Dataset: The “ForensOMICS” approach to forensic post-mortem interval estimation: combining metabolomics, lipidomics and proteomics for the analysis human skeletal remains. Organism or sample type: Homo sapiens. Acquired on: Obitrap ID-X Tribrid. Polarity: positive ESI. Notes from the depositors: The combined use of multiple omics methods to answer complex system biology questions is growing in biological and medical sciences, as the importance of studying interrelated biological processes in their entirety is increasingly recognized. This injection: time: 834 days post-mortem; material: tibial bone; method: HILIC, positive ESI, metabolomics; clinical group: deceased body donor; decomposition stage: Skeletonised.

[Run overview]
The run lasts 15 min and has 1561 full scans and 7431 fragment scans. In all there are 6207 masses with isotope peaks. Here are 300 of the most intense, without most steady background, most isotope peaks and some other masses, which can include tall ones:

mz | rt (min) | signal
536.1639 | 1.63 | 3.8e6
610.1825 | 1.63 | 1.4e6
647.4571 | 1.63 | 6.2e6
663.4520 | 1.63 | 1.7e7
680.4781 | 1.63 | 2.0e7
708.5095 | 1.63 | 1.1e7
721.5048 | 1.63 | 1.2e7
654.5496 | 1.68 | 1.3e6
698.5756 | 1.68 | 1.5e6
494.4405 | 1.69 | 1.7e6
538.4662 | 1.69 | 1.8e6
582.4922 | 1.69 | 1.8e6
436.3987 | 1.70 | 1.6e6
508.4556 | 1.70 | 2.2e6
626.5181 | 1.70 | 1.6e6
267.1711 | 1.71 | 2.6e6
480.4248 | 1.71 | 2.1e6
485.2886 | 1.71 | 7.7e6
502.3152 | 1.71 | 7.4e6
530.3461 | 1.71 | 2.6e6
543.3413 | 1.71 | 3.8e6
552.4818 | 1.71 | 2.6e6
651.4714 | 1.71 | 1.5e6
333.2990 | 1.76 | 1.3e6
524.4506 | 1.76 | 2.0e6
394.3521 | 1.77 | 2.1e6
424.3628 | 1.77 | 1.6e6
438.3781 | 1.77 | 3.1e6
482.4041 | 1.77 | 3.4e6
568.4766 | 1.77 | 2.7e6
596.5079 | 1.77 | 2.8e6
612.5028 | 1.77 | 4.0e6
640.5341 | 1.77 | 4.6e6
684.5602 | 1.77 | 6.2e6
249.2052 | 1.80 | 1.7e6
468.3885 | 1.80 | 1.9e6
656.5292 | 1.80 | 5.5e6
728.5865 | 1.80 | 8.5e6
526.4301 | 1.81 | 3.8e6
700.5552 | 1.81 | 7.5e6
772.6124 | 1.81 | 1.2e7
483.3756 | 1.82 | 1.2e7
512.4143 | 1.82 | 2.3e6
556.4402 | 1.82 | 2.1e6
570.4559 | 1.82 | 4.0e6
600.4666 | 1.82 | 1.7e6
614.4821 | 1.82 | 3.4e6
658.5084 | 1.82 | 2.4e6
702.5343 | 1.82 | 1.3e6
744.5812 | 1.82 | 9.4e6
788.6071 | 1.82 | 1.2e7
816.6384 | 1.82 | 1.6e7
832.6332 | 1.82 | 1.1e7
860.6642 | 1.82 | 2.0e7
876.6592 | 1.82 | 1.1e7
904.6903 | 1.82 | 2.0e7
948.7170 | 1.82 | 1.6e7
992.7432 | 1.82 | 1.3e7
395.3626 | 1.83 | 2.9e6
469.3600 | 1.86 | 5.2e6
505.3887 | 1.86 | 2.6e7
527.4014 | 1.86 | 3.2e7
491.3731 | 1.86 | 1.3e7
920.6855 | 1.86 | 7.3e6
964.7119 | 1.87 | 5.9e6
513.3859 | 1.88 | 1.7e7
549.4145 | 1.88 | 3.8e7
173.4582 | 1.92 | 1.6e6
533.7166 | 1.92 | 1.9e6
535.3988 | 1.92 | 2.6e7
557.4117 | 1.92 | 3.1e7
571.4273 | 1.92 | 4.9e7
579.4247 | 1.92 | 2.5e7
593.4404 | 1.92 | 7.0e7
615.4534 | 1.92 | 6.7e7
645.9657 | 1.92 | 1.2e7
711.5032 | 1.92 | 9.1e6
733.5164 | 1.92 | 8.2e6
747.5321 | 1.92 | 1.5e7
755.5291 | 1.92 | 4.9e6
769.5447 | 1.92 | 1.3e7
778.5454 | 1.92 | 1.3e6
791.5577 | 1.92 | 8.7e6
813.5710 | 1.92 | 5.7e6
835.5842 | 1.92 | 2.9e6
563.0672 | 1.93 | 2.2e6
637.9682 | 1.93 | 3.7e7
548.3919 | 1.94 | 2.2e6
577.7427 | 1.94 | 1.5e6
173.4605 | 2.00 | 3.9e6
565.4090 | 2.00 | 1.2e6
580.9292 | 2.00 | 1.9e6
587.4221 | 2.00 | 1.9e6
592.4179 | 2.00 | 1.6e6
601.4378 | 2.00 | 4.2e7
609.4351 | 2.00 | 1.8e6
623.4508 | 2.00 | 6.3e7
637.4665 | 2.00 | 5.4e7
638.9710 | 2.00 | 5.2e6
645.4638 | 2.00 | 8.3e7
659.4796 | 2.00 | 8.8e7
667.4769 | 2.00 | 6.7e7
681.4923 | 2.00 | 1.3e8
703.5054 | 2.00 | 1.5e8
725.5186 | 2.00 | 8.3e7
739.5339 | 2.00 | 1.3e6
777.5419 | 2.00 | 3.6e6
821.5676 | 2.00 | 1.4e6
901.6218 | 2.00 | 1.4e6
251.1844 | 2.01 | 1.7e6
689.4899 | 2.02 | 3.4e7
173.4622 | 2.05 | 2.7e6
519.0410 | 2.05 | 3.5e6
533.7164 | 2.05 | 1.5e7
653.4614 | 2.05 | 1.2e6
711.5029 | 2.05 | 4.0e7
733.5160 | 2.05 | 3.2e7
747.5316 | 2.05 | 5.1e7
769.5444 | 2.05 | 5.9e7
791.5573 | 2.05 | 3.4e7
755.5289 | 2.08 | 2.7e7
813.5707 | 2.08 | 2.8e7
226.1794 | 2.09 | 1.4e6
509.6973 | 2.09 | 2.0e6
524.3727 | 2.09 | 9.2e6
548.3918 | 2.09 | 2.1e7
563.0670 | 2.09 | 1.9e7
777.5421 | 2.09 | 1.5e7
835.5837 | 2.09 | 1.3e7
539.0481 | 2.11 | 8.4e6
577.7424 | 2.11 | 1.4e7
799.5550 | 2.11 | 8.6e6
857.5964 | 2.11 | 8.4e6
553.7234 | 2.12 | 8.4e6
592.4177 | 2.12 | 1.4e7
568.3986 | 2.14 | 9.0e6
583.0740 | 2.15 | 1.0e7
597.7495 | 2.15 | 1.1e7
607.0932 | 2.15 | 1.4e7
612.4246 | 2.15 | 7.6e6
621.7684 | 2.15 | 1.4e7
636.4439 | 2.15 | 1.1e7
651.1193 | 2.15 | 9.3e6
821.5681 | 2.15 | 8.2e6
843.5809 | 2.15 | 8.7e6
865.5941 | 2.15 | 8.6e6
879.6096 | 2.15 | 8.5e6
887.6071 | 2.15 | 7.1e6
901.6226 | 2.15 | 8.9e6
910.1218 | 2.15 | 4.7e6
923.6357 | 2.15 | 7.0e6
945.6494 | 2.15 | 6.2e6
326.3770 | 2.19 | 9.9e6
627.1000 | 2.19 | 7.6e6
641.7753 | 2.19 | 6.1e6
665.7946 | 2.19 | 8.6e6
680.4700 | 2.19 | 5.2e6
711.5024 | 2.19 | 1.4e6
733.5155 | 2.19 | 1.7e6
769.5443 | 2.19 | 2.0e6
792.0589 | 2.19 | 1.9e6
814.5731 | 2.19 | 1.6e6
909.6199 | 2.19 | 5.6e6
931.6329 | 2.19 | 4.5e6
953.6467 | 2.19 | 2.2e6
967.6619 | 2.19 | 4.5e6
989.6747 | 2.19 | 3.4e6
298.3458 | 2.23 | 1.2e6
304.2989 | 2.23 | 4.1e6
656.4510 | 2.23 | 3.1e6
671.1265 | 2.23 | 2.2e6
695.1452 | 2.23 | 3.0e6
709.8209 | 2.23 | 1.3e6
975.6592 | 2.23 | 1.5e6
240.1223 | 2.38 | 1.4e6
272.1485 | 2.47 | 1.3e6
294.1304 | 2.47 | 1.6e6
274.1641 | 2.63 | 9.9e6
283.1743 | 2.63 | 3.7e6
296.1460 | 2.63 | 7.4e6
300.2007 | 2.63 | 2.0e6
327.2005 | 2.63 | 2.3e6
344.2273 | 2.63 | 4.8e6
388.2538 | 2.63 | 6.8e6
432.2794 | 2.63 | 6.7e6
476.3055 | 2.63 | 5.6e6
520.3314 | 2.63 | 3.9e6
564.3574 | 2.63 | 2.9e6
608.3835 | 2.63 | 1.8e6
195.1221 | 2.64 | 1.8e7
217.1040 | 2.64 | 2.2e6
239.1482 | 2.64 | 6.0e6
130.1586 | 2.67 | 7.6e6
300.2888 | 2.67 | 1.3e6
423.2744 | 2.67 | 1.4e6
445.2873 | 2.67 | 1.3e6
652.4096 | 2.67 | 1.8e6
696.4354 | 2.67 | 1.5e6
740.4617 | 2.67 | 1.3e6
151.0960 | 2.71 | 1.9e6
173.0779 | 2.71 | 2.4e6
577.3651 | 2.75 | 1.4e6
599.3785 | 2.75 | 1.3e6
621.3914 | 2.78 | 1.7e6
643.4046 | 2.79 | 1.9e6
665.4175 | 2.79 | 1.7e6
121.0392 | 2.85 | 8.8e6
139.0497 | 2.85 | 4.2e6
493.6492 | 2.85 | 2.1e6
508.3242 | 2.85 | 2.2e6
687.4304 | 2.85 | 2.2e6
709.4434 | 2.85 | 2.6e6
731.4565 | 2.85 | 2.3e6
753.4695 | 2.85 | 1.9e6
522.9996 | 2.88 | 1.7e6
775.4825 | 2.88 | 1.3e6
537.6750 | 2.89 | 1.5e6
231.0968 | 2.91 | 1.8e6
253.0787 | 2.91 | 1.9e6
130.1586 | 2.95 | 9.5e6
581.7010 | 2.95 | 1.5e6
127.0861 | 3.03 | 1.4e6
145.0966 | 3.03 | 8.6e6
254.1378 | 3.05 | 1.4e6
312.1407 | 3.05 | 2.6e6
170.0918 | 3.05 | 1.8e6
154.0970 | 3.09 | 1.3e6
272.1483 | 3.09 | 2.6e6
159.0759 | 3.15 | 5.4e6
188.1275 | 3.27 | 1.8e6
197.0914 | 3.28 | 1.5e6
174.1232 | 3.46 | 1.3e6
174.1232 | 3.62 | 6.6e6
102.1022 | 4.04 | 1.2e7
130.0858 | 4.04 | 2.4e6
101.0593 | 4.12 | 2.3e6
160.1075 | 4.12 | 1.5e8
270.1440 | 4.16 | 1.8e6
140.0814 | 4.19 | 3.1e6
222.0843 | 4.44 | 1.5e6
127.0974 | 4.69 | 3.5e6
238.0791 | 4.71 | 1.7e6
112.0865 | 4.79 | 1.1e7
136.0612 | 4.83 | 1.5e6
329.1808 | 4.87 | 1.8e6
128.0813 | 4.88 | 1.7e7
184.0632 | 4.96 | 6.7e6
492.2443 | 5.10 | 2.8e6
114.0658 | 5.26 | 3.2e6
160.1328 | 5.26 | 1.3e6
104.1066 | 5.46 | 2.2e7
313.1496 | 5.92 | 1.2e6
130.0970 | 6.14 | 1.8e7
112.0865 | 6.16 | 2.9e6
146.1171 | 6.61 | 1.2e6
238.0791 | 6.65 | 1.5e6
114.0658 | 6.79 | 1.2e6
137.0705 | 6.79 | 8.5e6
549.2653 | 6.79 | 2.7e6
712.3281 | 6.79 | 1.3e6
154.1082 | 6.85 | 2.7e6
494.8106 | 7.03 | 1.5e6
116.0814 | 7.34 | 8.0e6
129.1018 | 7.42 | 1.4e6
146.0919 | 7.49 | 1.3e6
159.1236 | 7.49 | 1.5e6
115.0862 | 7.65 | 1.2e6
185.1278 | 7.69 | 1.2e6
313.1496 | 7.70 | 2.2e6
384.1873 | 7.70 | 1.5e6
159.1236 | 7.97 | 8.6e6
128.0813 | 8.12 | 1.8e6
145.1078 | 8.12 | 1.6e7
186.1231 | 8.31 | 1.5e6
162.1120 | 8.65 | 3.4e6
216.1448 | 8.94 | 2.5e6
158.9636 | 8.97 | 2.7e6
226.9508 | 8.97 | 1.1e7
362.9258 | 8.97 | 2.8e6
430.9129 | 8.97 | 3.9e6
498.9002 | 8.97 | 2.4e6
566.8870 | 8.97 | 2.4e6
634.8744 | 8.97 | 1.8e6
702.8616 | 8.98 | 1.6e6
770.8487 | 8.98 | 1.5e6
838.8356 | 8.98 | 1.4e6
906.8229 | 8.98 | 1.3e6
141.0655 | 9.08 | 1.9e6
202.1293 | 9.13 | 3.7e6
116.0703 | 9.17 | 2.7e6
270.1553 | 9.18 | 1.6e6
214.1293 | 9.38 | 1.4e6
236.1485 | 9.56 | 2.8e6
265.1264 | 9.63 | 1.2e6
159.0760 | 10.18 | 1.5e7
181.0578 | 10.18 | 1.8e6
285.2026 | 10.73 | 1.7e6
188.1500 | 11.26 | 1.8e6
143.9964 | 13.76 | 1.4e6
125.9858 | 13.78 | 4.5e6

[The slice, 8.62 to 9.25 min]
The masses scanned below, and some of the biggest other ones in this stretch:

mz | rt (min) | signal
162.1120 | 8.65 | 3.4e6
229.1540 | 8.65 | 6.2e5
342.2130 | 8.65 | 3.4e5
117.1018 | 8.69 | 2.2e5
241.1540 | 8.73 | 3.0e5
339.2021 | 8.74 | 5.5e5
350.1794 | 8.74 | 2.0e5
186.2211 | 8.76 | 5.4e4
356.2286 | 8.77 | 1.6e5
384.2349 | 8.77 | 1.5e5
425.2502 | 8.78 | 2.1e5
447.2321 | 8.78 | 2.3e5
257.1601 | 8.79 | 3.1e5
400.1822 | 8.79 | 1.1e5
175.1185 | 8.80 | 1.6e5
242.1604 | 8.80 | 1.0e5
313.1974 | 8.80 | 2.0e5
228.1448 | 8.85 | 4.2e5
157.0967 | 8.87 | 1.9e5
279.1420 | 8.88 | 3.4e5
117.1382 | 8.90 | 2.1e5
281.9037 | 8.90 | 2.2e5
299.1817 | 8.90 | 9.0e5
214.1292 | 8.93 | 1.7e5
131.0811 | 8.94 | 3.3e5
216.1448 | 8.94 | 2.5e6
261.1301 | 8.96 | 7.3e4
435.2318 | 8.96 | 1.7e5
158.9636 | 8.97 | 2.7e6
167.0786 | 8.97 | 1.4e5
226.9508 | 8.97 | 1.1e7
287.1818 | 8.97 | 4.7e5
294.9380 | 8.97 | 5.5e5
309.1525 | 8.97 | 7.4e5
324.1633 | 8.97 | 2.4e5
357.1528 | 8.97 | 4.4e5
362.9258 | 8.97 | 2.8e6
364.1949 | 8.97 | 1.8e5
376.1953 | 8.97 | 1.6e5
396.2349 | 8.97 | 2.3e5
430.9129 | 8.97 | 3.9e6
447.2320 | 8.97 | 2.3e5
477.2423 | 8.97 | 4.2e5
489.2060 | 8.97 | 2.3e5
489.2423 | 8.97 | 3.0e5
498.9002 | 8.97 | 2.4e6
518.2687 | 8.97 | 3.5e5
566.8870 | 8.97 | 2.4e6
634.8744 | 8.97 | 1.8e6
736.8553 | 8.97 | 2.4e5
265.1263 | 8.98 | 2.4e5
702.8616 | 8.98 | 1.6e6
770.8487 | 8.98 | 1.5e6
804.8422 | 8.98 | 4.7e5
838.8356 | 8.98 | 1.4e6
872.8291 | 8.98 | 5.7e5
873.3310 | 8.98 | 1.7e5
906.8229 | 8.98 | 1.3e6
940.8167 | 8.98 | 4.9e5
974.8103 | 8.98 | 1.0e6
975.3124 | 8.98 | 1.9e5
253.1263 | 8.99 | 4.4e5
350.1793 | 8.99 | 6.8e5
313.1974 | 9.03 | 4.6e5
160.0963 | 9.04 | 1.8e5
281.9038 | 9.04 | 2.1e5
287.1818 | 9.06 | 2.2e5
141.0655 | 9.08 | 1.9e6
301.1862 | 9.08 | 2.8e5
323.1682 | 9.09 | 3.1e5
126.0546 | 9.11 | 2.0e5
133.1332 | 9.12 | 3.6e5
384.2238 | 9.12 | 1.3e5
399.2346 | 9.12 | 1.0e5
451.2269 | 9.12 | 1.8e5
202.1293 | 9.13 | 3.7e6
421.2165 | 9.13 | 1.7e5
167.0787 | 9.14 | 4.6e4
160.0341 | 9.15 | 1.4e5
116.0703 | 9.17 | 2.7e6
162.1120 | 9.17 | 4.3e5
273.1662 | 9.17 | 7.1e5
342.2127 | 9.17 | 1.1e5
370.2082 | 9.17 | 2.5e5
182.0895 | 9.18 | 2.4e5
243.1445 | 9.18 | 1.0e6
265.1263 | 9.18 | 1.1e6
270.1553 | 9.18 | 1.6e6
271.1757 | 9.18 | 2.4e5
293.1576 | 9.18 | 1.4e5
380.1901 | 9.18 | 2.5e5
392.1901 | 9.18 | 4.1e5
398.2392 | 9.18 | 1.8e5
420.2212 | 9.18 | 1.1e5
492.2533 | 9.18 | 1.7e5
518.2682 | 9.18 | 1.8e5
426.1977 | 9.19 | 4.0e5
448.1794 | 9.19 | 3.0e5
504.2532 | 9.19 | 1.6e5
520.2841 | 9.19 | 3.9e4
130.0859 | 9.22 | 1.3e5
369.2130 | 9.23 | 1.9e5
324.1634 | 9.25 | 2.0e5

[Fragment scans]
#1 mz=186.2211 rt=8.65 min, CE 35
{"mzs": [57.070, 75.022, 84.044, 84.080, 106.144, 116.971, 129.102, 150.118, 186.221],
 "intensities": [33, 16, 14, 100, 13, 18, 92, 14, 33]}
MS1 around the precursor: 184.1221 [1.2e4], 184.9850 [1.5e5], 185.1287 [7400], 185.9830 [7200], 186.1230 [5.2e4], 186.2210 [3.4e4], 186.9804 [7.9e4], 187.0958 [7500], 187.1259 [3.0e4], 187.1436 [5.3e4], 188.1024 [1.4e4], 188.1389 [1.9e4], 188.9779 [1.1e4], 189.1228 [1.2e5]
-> The ion is C12H28N+. A better scan would help confirm this. The spectrum may be mixed.

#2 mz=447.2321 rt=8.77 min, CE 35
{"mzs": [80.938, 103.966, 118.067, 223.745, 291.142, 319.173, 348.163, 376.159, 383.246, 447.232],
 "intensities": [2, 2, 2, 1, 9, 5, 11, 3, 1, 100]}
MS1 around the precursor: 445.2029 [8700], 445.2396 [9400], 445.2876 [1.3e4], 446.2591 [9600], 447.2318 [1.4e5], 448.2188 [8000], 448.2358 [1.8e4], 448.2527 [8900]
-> Ion C19H32N6NaO5+, likely [M+Na]+ of C19H32N6O5; structure open. Another ion of the same compound would help confirm this. Estimated probability 0.88.
Assigned peaks: 291.142 C12H20N4NaO3+ | 319.173 C14H24N4NaO3+ | 348.163 C14H23N5NaO4+ | 447.232 precursor

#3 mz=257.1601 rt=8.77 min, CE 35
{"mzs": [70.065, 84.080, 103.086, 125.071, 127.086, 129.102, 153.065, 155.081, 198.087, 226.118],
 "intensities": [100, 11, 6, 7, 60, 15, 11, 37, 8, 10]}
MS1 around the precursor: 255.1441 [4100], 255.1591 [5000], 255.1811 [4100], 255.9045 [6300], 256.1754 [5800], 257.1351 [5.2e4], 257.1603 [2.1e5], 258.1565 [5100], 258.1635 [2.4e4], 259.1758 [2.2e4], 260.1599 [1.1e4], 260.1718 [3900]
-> Ion C11H21N4O3+, likely [M+H]+ of C11H20N4O3; structure open. Estimated probability 0.97.
Ranked candidates for C11H20N4O3 [M+H]+: CNC(=O)C(C)NC(=O)C1CCCN1C(=O)CN (in silico): 10% | other: 90%
Assigned peaks: 70.065 C4H8N+ | 84.080 C5H10N+ | 103.086 C4H11N2O+ | 125.071 C6H9N2O+ | 127.086 C6H11N2O+ | 129.102 C6H13N2O+ | 153.065 C7H9N2O2+ | 155.081 C7H11N2O2+ | 198.087 C8H12N3O3+ | 226.118 C10H16N3O3+

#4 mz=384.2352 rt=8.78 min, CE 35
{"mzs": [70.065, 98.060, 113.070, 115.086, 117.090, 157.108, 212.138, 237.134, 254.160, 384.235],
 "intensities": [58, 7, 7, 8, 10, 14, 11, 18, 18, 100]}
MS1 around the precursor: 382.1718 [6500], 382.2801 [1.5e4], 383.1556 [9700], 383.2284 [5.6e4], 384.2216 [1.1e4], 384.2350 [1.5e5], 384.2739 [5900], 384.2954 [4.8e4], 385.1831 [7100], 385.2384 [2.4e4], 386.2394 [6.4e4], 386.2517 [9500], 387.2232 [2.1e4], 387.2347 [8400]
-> No annotation.

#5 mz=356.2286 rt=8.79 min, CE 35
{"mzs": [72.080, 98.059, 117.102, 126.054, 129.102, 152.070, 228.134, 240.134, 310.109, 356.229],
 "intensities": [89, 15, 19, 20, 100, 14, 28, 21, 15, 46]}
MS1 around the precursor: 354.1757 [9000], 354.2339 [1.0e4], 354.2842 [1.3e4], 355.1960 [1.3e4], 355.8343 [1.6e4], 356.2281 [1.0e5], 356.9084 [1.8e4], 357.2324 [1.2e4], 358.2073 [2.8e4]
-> Ion formula probably C16H30N5O4+. Another ion of the same compound would help confirm this. Estimated probability 0.87.
Assigned peaks: 72.080 C4H10N+ | 98.059 C5H8NO+ | 117.102 C5H13N2O+ | 126.054 C6H8NO2+ | 129.102 C6H13N2O+ | 152.070 C8H10NO2+ | 240.134 C11H18N3O3+ | 356.229 precursor

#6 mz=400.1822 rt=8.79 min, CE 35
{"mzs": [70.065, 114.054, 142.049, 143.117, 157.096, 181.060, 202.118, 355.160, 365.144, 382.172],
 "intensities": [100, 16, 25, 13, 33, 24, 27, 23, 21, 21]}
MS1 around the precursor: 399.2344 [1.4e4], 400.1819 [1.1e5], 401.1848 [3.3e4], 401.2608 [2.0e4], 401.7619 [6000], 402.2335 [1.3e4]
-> Mass differences fit H2O to 382.172, H2O + NH3 to 365.144, CH3NO to 355.160.

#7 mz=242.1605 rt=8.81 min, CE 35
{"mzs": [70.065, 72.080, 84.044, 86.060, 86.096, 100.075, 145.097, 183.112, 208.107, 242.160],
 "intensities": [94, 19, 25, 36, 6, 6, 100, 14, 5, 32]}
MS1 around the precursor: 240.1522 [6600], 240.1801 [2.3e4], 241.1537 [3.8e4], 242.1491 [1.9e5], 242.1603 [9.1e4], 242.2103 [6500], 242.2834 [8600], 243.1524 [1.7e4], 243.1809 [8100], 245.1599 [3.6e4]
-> Ion formula probably C10H20N5O2+. Estimated probability 0.74. The spectrum may be mixed.
Assigned peaks: 70.065 C4H8N+ | 72.080 C4H10N+ | 84.044 C4H6NO+ | 86.060 C4H8NO+ | 86.096 C5H12N+ | 100.075 C5H10NO+ | 145.097 C6H13N2O2+ | 183.112 C9H15N2O2+ | 242.160 precursor

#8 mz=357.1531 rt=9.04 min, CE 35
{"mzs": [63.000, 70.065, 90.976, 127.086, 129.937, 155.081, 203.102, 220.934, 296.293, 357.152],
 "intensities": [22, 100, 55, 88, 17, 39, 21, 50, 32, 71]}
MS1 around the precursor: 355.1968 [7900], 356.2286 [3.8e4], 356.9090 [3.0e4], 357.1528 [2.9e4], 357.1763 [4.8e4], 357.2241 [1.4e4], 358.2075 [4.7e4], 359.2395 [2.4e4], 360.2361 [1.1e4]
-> Unassigned. The spectrum may be mixed.

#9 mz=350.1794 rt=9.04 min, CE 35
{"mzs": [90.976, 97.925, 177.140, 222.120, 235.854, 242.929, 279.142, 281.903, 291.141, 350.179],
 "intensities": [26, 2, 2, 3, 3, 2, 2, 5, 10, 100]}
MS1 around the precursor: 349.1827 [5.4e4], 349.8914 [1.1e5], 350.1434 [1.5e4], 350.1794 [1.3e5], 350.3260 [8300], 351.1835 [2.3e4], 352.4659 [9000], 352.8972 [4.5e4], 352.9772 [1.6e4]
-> Ion formula probably C14H25N5NaO4+. Another ion of the same compound would help confirm this.

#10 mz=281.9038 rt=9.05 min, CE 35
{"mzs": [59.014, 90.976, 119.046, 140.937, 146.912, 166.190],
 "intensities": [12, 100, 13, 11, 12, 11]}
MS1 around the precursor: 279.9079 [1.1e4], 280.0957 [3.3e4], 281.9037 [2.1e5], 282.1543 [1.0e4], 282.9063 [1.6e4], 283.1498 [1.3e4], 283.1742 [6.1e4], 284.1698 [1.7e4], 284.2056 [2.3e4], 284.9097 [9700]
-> Reads as inorganic or metal-containing ion. Estimated probability 0.65.

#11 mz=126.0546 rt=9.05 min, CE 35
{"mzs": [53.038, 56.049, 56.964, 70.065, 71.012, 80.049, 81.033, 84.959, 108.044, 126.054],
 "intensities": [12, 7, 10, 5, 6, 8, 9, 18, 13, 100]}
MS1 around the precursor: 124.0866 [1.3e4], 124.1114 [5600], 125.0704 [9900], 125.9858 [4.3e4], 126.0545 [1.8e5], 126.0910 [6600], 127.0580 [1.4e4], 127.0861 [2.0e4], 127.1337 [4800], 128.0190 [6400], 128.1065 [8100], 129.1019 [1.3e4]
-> Ion C6H8NO2+, likely [M+H]+ of C6H7NO2; structure open. Estimated probability 0.79.
Ranked candidates for C6H7NO2 [M+H]+: 7-methyl-4H-1,4-oxazepin-5-one, CC1=CC(=O)NC=CO1: 9% | 2-methyl-4H-1,4-oxazepin-5-one, CC1=CNC(=O)C=CO1: 6% | Cc1occc(=O)c1N (in silico): 4% | 2-methyl-1,4-oxazepin-6-ol, CC1=CN=CC(O)=CO1: 3% | Cc1c(N)occc1=O (in silico): 3% | other: 75%
Assigned peaks: 53.038 C4H5+ | 56.049 C3H6N+ | 70.065 C4H8N+ | 71.012 C3H3O2+ | 80.049 C5H6N+ | 81.033 C5H5O+ | 108.044 C6H6NO+ | 126.054 precursor

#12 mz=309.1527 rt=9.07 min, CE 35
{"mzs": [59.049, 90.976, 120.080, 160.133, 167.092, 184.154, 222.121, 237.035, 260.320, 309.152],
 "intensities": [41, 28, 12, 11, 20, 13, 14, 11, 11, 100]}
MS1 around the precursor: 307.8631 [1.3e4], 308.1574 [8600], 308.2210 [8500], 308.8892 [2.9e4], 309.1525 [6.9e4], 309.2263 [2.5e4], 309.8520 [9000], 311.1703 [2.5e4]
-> Ion formula probably C12H22N4NaO4+. A better scan would help confirm this.

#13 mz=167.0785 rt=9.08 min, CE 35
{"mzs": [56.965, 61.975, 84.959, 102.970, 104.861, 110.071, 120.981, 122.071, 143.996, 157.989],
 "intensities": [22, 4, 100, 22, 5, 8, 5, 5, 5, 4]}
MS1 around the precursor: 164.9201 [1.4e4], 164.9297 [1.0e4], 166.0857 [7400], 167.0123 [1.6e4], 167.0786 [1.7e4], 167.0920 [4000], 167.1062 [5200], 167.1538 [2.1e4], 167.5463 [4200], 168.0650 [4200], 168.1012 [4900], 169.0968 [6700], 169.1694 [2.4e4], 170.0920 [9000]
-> Reads as inorganic or metal-containing ion. Estimated probability 0.80. The spectrum may be mixed.

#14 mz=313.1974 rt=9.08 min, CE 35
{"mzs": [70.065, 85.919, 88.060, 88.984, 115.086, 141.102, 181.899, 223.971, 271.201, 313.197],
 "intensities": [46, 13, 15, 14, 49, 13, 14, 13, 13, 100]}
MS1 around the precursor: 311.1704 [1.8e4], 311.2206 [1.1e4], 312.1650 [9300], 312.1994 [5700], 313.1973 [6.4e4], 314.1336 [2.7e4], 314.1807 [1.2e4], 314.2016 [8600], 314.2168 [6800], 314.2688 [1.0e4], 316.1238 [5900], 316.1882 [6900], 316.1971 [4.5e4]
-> The ion is C13H25N6O3+. A better scan would help confirm this.

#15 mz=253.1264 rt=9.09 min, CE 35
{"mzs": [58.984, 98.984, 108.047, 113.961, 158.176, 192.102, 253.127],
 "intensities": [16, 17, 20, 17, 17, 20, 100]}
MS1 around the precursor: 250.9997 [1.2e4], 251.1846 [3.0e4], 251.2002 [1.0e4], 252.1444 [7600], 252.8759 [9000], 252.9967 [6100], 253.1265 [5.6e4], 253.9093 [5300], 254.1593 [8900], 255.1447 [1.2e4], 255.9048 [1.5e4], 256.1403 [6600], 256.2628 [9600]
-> The ion is C9H18N4NaO3+. Another ion of the same compound would help confirm this.

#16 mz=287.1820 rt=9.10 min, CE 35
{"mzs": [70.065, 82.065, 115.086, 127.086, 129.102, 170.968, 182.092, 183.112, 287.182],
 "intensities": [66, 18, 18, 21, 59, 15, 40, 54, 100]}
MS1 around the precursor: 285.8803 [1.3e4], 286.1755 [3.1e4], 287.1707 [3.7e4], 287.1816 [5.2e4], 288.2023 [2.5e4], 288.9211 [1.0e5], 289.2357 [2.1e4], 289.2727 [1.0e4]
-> Ion formula probably C11H23N6O3+. Another ion of the same compound would help confirm this. Estimated probability 0.79.
Assigned peaks: 70.065 C4H8N+ | 82.065 C5H8N+ | 115.086 C5H11N2O+ | 127.086 C6H11N2O+ | 129.102 C6H13N2O+ | 182.092 C8H12N3O2+ | 183.112 C9H15N2O2+ | 287.182 precursor

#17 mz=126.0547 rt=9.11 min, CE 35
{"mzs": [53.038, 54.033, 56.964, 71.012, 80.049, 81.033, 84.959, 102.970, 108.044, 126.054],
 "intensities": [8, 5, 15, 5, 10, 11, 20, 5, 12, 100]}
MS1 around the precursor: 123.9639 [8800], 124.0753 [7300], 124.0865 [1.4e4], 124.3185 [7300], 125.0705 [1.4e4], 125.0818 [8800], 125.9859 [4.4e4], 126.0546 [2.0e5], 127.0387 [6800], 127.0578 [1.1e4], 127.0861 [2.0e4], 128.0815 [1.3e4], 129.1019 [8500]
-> Ion C6H8NO2+, likely [M+H]+ of C6H7NO2; structure open. Estimated probability 0.80.
Ranked candidates for C6H7NO2 [M+H]+: 7-methyl-4H-1,4-oxazepin-5-one, CC1=CC(=O)NC=CO1: 9% | 2-methyl-4H-1,4-oxazepin-5-one, CC1=CNC(=O)C=CO1: 6% | Cc1occc(=O)c1N (in silico): 4% | 2-methyl-1,4-oxazepin-6-ol, CC1=CN=CC(O)=CO1: 3% | Cc1c(N)occc1=O (in silico): 3% | other: 75%
Assigned peaks: 53.038 C4H5+ | 54.033 C3H4N+ | 71.012 C3H3O2+ | 80.049 C5H6N+ | 81.033 C5H5O+ | 108.044 C6H6NO+ | 126.054 precursor

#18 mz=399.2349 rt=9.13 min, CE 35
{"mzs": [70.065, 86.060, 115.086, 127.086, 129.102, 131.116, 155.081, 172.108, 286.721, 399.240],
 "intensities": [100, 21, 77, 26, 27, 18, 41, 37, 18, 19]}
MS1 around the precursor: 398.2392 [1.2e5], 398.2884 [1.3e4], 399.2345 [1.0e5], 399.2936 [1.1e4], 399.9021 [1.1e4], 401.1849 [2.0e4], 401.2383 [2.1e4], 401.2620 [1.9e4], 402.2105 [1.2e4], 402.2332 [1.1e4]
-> No annotation.

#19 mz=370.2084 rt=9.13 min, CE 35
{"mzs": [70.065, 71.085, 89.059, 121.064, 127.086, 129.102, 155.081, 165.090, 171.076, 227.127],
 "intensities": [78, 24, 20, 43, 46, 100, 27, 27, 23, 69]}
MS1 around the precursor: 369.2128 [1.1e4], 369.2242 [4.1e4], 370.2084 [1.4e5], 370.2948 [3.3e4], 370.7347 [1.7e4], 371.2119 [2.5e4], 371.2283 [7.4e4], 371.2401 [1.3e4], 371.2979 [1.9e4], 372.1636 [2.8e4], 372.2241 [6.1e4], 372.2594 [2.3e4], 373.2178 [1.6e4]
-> Not annotated.

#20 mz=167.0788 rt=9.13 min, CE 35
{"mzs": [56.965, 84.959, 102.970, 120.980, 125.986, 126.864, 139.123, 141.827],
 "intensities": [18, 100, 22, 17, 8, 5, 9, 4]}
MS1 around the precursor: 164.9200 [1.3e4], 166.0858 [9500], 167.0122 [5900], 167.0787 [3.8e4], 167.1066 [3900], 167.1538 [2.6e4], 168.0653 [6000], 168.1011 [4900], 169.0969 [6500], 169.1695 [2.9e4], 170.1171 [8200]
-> Reads as inorganic or metal-containing ion. Estimated probability 0.80.

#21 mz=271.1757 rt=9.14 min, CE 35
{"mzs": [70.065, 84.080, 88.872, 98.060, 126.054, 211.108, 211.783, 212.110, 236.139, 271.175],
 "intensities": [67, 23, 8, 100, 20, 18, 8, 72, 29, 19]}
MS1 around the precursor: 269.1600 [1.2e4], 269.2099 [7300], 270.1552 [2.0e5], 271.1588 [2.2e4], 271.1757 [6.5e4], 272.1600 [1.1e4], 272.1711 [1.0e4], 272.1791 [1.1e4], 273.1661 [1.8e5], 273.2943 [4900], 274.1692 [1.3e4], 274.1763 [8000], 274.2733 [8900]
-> Ion C12H23N4O3+, likely [M+H]+ of C12H22N4O3; structure open. Estimated probability 0.80.
Ranked candidates for C12H22N4O3 [M+H]+: NCCCCC(NC(=O)C1CCCN1C=O)C(N)=O (in silico): 20% | other: 80%
Assigned peaks: 70.065 C4H8N+ | 84.080 C5H10N+ | 98.060 C5H8NO+ | 126.054 C6H8NO2+ | 211.108 C10H15N2O3+ | 236.139 C12H18N3O2+ | 271.175 precursor

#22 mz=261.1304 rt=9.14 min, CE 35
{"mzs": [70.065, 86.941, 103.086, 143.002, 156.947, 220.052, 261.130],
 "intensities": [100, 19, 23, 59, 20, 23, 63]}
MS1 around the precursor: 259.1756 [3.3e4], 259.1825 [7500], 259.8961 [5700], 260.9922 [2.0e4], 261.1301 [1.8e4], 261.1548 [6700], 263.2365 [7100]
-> Unassigned. The spectrum may be mixed.

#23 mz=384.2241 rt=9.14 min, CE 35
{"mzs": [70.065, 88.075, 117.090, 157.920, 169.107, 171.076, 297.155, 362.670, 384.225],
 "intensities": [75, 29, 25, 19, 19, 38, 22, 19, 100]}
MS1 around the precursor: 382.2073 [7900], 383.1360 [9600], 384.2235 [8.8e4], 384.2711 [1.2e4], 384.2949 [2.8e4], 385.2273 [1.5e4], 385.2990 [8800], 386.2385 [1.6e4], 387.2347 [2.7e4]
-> Unassigned.

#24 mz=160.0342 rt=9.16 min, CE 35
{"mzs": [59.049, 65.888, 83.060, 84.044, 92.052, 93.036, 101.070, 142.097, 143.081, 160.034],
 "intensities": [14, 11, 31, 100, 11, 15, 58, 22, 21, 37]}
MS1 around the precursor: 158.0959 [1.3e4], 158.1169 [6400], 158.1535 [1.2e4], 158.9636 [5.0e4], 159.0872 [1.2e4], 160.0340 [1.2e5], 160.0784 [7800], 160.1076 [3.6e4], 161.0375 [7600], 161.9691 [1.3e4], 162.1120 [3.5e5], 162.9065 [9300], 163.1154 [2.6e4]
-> Unassigned.

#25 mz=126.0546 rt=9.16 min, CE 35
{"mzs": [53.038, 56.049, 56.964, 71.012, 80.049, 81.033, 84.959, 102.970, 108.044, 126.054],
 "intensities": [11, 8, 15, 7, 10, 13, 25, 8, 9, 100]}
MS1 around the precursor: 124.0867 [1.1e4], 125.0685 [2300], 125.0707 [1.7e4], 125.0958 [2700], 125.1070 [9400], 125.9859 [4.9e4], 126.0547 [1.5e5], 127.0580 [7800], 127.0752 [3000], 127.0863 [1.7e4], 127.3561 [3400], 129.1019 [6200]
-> Ion C6H8NO2+, likely [M+H]+ of C6H7NO2; structure open. Estimated probability 0.79.
Ranked candidates for C6H7NO2 [M+H]+: 7-methyl-4H-1,4-oxazepin-5-one, CC1=CC(=O)NC=CO1: 9% | 2-methyl-4H-1,4-oxazepin-5-one, CC1=CNC(=O)C=CO1: 6% | Cc1occc(=O)c1N (in silico): 4% | 2-methyl-1,4-oxazepin-6-ol, CC1=CN=CC(O)=CO1: 3% | Cc1c(N)occc1=O (in silico): 3% | other: 75%
Assigned peaks: 53.038 C4H5+ | 56.049 C3H6N+ | 71.012 C3H3O2+ | 80.049 C5H6N+ | 81.033 C5H5O+ | 108.044 C6H6NO+ | 126.054 precursor

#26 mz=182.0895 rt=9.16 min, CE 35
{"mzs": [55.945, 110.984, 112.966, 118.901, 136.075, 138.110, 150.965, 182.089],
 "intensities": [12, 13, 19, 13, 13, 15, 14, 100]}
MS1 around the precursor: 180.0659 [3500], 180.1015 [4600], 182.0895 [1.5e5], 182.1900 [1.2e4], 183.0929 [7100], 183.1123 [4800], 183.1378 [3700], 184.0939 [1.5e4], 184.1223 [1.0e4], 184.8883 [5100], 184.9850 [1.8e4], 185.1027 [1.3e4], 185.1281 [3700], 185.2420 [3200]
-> The ion is C6H13N3NaO2+. Another ion of the same compound would help confirm this.

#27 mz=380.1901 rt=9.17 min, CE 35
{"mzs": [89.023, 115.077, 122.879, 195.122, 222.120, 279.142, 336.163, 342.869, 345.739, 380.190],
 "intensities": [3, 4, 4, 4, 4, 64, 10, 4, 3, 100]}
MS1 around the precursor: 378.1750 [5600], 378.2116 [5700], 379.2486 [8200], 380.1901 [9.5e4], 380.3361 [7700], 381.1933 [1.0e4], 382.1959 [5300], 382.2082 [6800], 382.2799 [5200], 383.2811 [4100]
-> Not annotated.

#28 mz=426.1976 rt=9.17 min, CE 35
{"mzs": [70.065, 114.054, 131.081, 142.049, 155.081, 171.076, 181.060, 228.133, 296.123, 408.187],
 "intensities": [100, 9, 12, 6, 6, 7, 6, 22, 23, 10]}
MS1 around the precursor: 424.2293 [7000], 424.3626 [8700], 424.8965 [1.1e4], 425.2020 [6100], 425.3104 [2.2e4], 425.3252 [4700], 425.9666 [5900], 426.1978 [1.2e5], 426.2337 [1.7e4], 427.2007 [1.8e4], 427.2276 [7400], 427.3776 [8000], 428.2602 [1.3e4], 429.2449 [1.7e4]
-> Unassigned.

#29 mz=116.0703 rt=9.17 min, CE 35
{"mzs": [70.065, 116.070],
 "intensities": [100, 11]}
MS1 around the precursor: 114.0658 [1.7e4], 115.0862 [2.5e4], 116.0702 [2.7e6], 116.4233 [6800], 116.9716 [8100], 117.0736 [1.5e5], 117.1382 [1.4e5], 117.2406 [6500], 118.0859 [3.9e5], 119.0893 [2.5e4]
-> [M+H]+ of C5H9NO2, probably Proline, O=C(O)C1CCCN1. A better scan would help confirm this. Estimated probability 0.75.
Ranked candidates for C5H9NO2 [M+H]+: Proline, O=C(O)C1CCCN1: 75% | 2-(prop-1-enylamino)acetic acid, CC=CNCC(=O)O: 3% | other: 22%
Assigned peaks: 70.065 C4H8N+ pyrrolinium (proline/pyrrolidine immonium) | 116.070 precursor

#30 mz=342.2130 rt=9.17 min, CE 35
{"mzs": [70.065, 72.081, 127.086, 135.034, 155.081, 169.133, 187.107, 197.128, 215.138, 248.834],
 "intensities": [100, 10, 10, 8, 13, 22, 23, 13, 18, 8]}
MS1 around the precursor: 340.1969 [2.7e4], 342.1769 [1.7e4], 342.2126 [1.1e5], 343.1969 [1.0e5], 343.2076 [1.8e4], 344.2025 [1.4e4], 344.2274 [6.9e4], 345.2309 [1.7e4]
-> Ion formula probably C15H28N5O4+. Another ion of the same compound would help confirm this. Estimated probability 0.71.
Assigned peaks: 70.065 C4H8N+ | 72.081 C4H10N+ | 127.086 C6H11N2O+ | 155.081 C7H11N2O2+ | 169.133 C9H17N2O+ | 187.107 C8H15N2O3+ | 197.128 C10H17N2O2+ | 215.138 C10H19N2O3+

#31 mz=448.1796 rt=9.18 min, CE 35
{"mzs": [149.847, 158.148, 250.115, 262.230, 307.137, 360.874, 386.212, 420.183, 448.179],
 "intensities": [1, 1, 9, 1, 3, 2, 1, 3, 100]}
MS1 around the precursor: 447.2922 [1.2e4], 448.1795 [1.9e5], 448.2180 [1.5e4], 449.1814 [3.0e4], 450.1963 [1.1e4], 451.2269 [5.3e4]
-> Ion formula probably C18H27N5NaO7+. Estimated probability 0.56.
Assigned peaks: 250.115 C10H17N3NaO3+ | 307.137 C12H20N4NaO4+ | 420.183 C17H27N5NaO6+ | 448.179 precursor

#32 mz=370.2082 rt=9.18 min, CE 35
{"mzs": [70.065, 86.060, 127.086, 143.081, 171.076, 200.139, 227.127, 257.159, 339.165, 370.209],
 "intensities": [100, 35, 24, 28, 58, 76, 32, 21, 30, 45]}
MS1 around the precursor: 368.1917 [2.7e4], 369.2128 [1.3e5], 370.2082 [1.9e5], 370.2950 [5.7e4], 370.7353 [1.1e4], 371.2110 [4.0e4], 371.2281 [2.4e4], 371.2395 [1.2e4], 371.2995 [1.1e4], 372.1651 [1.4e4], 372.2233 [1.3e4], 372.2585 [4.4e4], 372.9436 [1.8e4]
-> Mass differences fit CH5N to 339.165.

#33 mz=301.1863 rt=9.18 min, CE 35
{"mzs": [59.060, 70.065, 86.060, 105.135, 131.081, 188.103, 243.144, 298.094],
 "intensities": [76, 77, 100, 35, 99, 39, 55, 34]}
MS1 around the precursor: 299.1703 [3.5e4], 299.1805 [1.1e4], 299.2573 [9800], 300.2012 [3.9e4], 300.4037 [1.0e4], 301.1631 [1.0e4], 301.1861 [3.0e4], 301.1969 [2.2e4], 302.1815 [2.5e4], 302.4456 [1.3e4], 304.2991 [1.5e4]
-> Ion formula probably C13H25N4O4+. Estimated probability 0.80. The spectrum may be mixed.
Assigned peaks: 59.060 C2H7N2+ | 70.065 C4H8N+ | 86.060 C4H8NO+ | 131.081 C5H11N2O2+ | 188.103 C7H14N3O3+ | 243.144 C10H19N4O3+

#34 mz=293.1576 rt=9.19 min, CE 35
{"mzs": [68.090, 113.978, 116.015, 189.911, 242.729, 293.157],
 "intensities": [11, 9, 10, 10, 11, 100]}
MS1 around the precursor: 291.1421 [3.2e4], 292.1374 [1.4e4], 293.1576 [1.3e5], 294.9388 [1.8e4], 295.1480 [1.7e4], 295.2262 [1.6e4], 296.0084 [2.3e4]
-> Ion formula probably C12H22N4NaO3+. Another ion of the same compound would help confirm this.

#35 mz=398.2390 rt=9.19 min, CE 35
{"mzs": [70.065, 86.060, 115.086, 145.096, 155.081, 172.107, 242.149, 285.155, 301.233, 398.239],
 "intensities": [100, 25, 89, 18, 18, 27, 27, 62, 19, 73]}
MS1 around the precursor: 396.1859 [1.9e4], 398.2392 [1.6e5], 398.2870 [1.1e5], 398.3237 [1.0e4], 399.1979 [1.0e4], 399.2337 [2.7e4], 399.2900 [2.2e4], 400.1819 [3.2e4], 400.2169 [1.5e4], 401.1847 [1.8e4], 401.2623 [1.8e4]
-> Ion C18H32N5O5+, likely [M+H]+ of C18H31N5O5; structure open. Estimated probability 0.89.
Assigned peaks: 70.065 C4H8N+ | 86.060 C4H8NO+ | 115.086 C5H11N2O+ | 145.096 C6H13N2O2+ | 155.081 C7H11N2O2+ | 172.107 C7H14N3O2+ | 242.149 C11H20N3O3+ | 285.155 C12H21N4O4+ | 398.239 precursor

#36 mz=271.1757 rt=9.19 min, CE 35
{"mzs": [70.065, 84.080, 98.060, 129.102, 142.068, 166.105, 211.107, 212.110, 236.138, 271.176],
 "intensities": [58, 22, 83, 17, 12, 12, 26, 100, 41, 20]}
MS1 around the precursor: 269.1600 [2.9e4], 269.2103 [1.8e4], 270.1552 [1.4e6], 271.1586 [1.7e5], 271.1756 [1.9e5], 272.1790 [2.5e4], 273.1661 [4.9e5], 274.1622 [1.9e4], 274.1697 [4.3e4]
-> Ion C12H23N4O3+, likely [M+H]+ of C12H22N4O3; structure open. Estimated probability 0.78. The spectrum may be mixed.
Ranked candidates for C12H22N4O3 [M+H]+: NCCCCC(NC(=O)C1CCCN1C=O)C(N)=O (in silico): 20% | other: 80%
Assigned peaks: 70.065 C4H8N+ | 84.080 C5H10N+ | 98.060 C5H8NO+ | 129.102 C6H13N2O+ | 211.107 C10H15N2O3+ | 236.138 C12H18N3O2+ | 271.176 precursor

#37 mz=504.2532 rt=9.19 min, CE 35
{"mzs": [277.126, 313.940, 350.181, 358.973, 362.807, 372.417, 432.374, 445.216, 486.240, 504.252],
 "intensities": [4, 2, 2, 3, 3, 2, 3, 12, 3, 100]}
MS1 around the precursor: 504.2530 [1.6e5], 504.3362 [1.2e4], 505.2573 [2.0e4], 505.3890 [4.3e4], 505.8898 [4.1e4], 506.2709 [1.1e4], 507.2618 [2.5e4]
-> Tentative formulas, best first: C22H38N3O10+, score 0.66. The first would be C22H37N3O10 as [M+H]+. Assuming C22H38N3O10+: peaks explained: 445.216 C20H33N2O9+, 277.126 C12H21O7+.

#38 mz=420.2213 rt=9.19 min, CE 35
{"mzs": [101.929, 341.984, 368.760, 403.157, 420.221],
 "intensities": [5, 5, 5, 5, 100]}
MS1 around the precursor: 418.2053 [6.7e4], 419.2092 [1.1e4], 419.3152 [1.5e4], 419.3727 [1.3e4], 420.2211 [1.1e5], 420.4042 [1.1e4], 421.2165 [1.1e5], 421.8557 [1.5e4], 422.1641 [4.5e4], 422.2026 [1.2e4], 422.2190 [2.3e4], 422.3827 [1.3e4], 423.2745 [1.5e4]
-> The ion is C18H31N5NaO5+. Another ion of the same compound would help confirm this.

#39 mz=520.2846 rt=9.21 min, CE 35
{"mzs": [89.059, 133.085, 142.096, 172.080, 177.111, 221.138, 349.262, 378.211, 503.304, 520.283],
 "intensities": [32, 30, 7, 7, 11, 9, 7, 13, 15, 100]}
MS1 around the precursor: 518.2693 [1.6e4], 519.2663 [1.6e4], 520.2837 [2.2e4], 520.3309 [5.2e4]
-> Not annotated. The spectrum may be mixed.

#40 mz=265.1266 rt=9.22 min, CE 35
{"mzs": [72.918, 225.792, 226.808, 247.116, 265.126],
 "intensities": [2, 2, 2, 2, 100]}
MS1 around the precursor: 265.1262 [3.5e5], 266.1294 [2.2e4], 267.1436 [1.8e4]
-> The ion is C10H18N4NaO3+. Another ion of the same compound would help confirm this.

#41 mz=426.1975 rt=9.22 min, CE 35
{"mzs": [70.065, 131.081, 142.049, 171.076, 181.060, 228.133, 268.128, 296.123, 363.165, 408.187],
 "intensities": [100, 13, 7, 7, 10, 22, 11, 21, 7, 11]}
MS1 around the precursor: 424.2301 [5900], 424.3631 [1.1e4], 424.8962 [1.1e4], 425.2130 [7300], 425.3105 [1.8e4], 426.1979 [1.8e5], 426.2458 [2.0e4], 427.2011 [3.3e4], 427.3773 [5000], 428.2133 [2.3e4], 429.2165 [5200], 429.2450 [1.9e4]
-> Mass differences fit H2O to 408.187.

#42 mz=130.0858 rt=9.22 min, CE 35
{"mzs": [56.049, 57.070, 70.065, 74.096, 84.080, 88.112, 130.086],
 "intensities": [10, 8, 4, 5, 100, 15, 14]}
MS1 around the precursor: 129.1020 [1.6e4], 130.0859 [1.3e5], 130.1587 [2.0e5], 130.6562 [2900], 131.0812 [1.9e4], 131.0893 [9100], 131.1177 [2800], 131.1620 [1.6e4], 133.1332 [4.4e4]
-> [M+H]+ of C6H11NO2; best candidate, uncertain: Pipecolic acid, O=C(O)C1CCCCN1. Estimated probability 0.66. The spectrum may be mixed.
Ranked candidates for C6H11NO2 [M+H]+: Pipecolic acid, O=C(O)C1CCCCN1: 66% | other: 34%
Assigned peaks: 56.049 C3H6N+ | 57.070 C4H9+ | 74.096 C4H12N+ | 84.080 C5H10N+ | 130.086 precursor

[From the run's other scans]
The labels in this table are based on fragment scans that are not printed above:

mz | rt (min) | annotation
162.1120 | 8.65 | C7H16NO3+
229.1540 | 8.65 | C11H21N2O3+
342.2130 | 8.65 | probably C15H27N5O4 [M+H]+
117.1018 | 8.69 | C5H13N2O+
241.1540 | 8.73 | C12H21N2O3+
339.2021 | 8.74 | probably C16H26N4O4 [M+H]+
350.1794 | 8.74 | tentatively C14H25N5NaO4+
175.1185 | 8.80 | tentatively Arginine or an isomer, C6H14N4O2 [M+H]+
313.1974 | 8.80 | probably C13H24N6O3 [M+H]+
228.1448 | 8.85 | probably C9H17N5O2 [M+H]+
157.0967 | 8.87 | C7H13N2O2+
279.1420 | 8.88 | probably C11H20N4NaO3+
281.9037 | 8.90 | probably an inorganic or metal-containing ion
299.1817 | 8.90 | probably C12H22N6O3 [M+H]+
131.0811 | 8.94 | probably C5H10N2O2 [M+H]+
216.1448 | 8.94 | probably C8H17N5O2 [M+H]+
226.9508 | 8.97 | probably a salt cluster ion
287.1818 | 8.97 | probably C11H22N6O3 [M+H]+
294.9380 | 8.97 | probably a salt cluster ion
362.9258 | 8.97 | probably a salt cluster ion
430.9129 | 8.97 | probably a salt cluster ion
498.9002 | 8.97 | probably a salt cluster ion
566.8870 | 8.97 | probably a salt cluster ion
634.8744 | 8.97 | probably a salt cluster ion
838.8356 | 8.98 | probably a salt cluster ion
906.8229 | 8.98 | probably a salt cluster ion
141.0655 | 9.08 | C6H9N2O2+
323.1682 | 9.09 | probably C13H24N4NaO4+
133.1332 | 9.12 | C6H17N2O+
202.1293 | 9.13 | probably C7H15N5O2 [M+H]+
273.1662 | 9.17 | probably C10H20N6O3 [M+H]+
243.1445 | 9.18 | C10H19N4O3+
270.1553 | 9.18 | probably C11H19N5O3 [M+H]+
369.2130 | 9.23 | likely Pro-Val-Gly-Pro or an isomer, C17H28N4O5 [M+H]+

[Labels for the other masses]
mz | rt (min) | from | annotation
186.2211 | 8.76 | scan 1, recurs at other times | probably C12H28N+ (the spectrum may be mixed) (perhaps background, or a peak's tail)
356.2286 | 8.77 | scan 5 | tentatively C16H30N5O4+
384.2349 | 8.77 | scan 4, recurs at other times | unlabelled (perhaps background, or a peak's tail)
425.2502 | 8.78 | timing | probably [M+H]+ of the molecule that gives 447.2321 (C19H32N6O5)
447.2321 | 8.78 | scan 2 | probably C19H32N6O5 [M+Na]+
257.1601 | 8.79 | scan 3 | probably C11H20N4O3 [M+H]+
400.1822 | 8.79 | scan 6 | unlabelled
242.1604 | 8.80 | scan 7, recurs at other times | tentatively C10H20N5O2+ (the spectrum may be mixed) (perhaps background, or a peak's tail)
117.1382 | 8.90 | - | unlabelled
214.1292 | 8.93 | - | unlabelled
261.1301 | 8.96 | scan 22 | unlabelled
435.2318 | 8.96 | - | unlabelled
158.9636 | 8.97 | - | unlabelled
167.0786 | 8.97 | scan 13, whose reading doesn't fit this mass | unlabelled
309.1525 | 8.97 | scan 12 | tentatively C12H22N4NaO4+
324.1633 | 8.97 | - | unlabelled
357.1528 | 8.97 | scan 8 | unlabelled
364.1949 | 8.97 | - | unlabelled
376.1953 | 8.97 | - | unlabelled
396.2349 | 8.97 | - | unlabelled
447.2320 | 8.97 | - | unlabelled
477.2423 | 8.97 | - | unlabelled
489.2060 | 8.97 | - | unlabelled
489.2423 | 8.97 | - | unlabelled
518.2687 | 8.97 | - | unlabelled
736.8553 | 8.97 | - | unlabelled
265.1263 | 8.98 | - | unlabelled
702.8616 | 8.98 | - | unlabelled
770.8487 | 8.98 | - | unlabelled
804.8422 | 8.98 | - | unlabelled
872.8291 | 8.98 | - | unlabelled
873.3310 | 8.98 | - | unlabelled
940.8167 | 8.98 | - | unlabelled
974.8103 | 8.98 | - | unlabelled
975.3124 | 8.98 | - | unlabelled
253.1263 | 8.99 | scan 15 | probably C9H18N4NaO3+
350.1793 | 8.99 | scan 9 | tentatively C14H25N5NaO4+
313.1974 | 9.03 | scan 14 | probably C13H25N6O3+
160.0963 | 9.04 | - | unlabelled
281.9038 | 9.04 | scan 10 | probably an inorganic or metal-containing ion
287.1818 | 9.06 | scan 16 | tentatively C11H23N6O3+
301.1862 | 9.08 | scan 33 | tentatively C13H25N4O4+ (the spectrum may be mixed)
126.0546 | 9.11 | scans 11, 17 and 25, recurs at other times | probably C6H7NO2 [M+H]+ (perhaps background, or a peak's tail)
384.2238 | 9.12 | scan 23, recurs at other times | unlabelled (perhaps background, or a peak's tail)
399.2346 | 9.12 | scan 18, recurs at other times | unlabelled (perhaps background, or a peak's tail)
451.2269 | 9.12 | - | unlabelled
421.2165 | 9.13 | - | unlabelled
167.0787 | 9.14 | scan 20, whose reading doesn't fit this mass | unlabelled
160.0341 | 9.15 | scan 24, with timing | probably [M+2Na-H]+ of the molecule that gives 116.0703 (likely Proline)
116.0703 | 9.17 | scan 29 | likely Proline, C5H9NO2 [M+H]+
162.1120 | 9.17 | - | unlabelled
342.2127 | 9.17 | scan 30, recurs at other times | tentatively C15H28N5O4+ (perhaps background, or a peak's tail)
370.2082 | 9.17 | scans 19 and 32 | unlabelled
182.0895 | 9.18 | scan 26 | probably C6H13N3NaO2+
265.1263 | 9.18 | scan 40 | probably C10H18N4NaO3+
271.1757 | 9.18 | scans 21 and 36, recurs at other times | probably C12H22N4O3 [M+H]+ (perhaps background, or a peak's tail)
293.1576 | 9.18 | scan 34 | tentatively C12H22N4NaO3+
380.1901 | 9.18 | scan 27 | unlabelled
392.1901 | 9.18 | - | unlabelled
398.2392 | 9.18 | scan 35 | probably C18H31N5O5 [M+H]+
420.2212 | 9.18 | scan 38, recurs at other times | probably C18H31N5NaO5+ (perhaps background, or a peak's tail)
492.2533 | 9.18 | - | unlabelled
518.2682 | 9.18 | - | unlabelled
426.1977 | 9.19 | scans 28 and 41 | unlabelled
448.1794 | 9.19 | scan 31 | tentatively C18H27N5NaO7+
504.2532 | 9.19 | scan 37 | unlabelled
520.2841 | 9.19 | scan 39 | unlabelled
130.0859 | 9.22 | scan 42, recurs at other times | tentatively Pipecolic acid, C6H11NO2 [M+H]+ (the spectrum may be mixed) (perhaps background, or a peak's tail)
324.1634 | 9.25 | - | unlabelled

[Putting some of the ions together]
- At 8.78 min, 2 masses probably come from one molecule, C19H32N6O5: 447.2321 [M+Na]+ and 425.2502 [M+H]+.
- At 9.17 min, 2 masses probably come from one molecule, likely Proline (C5H9NO2): 116.0703 [M+H]+ and 160.0341 [M+2Na-H]+.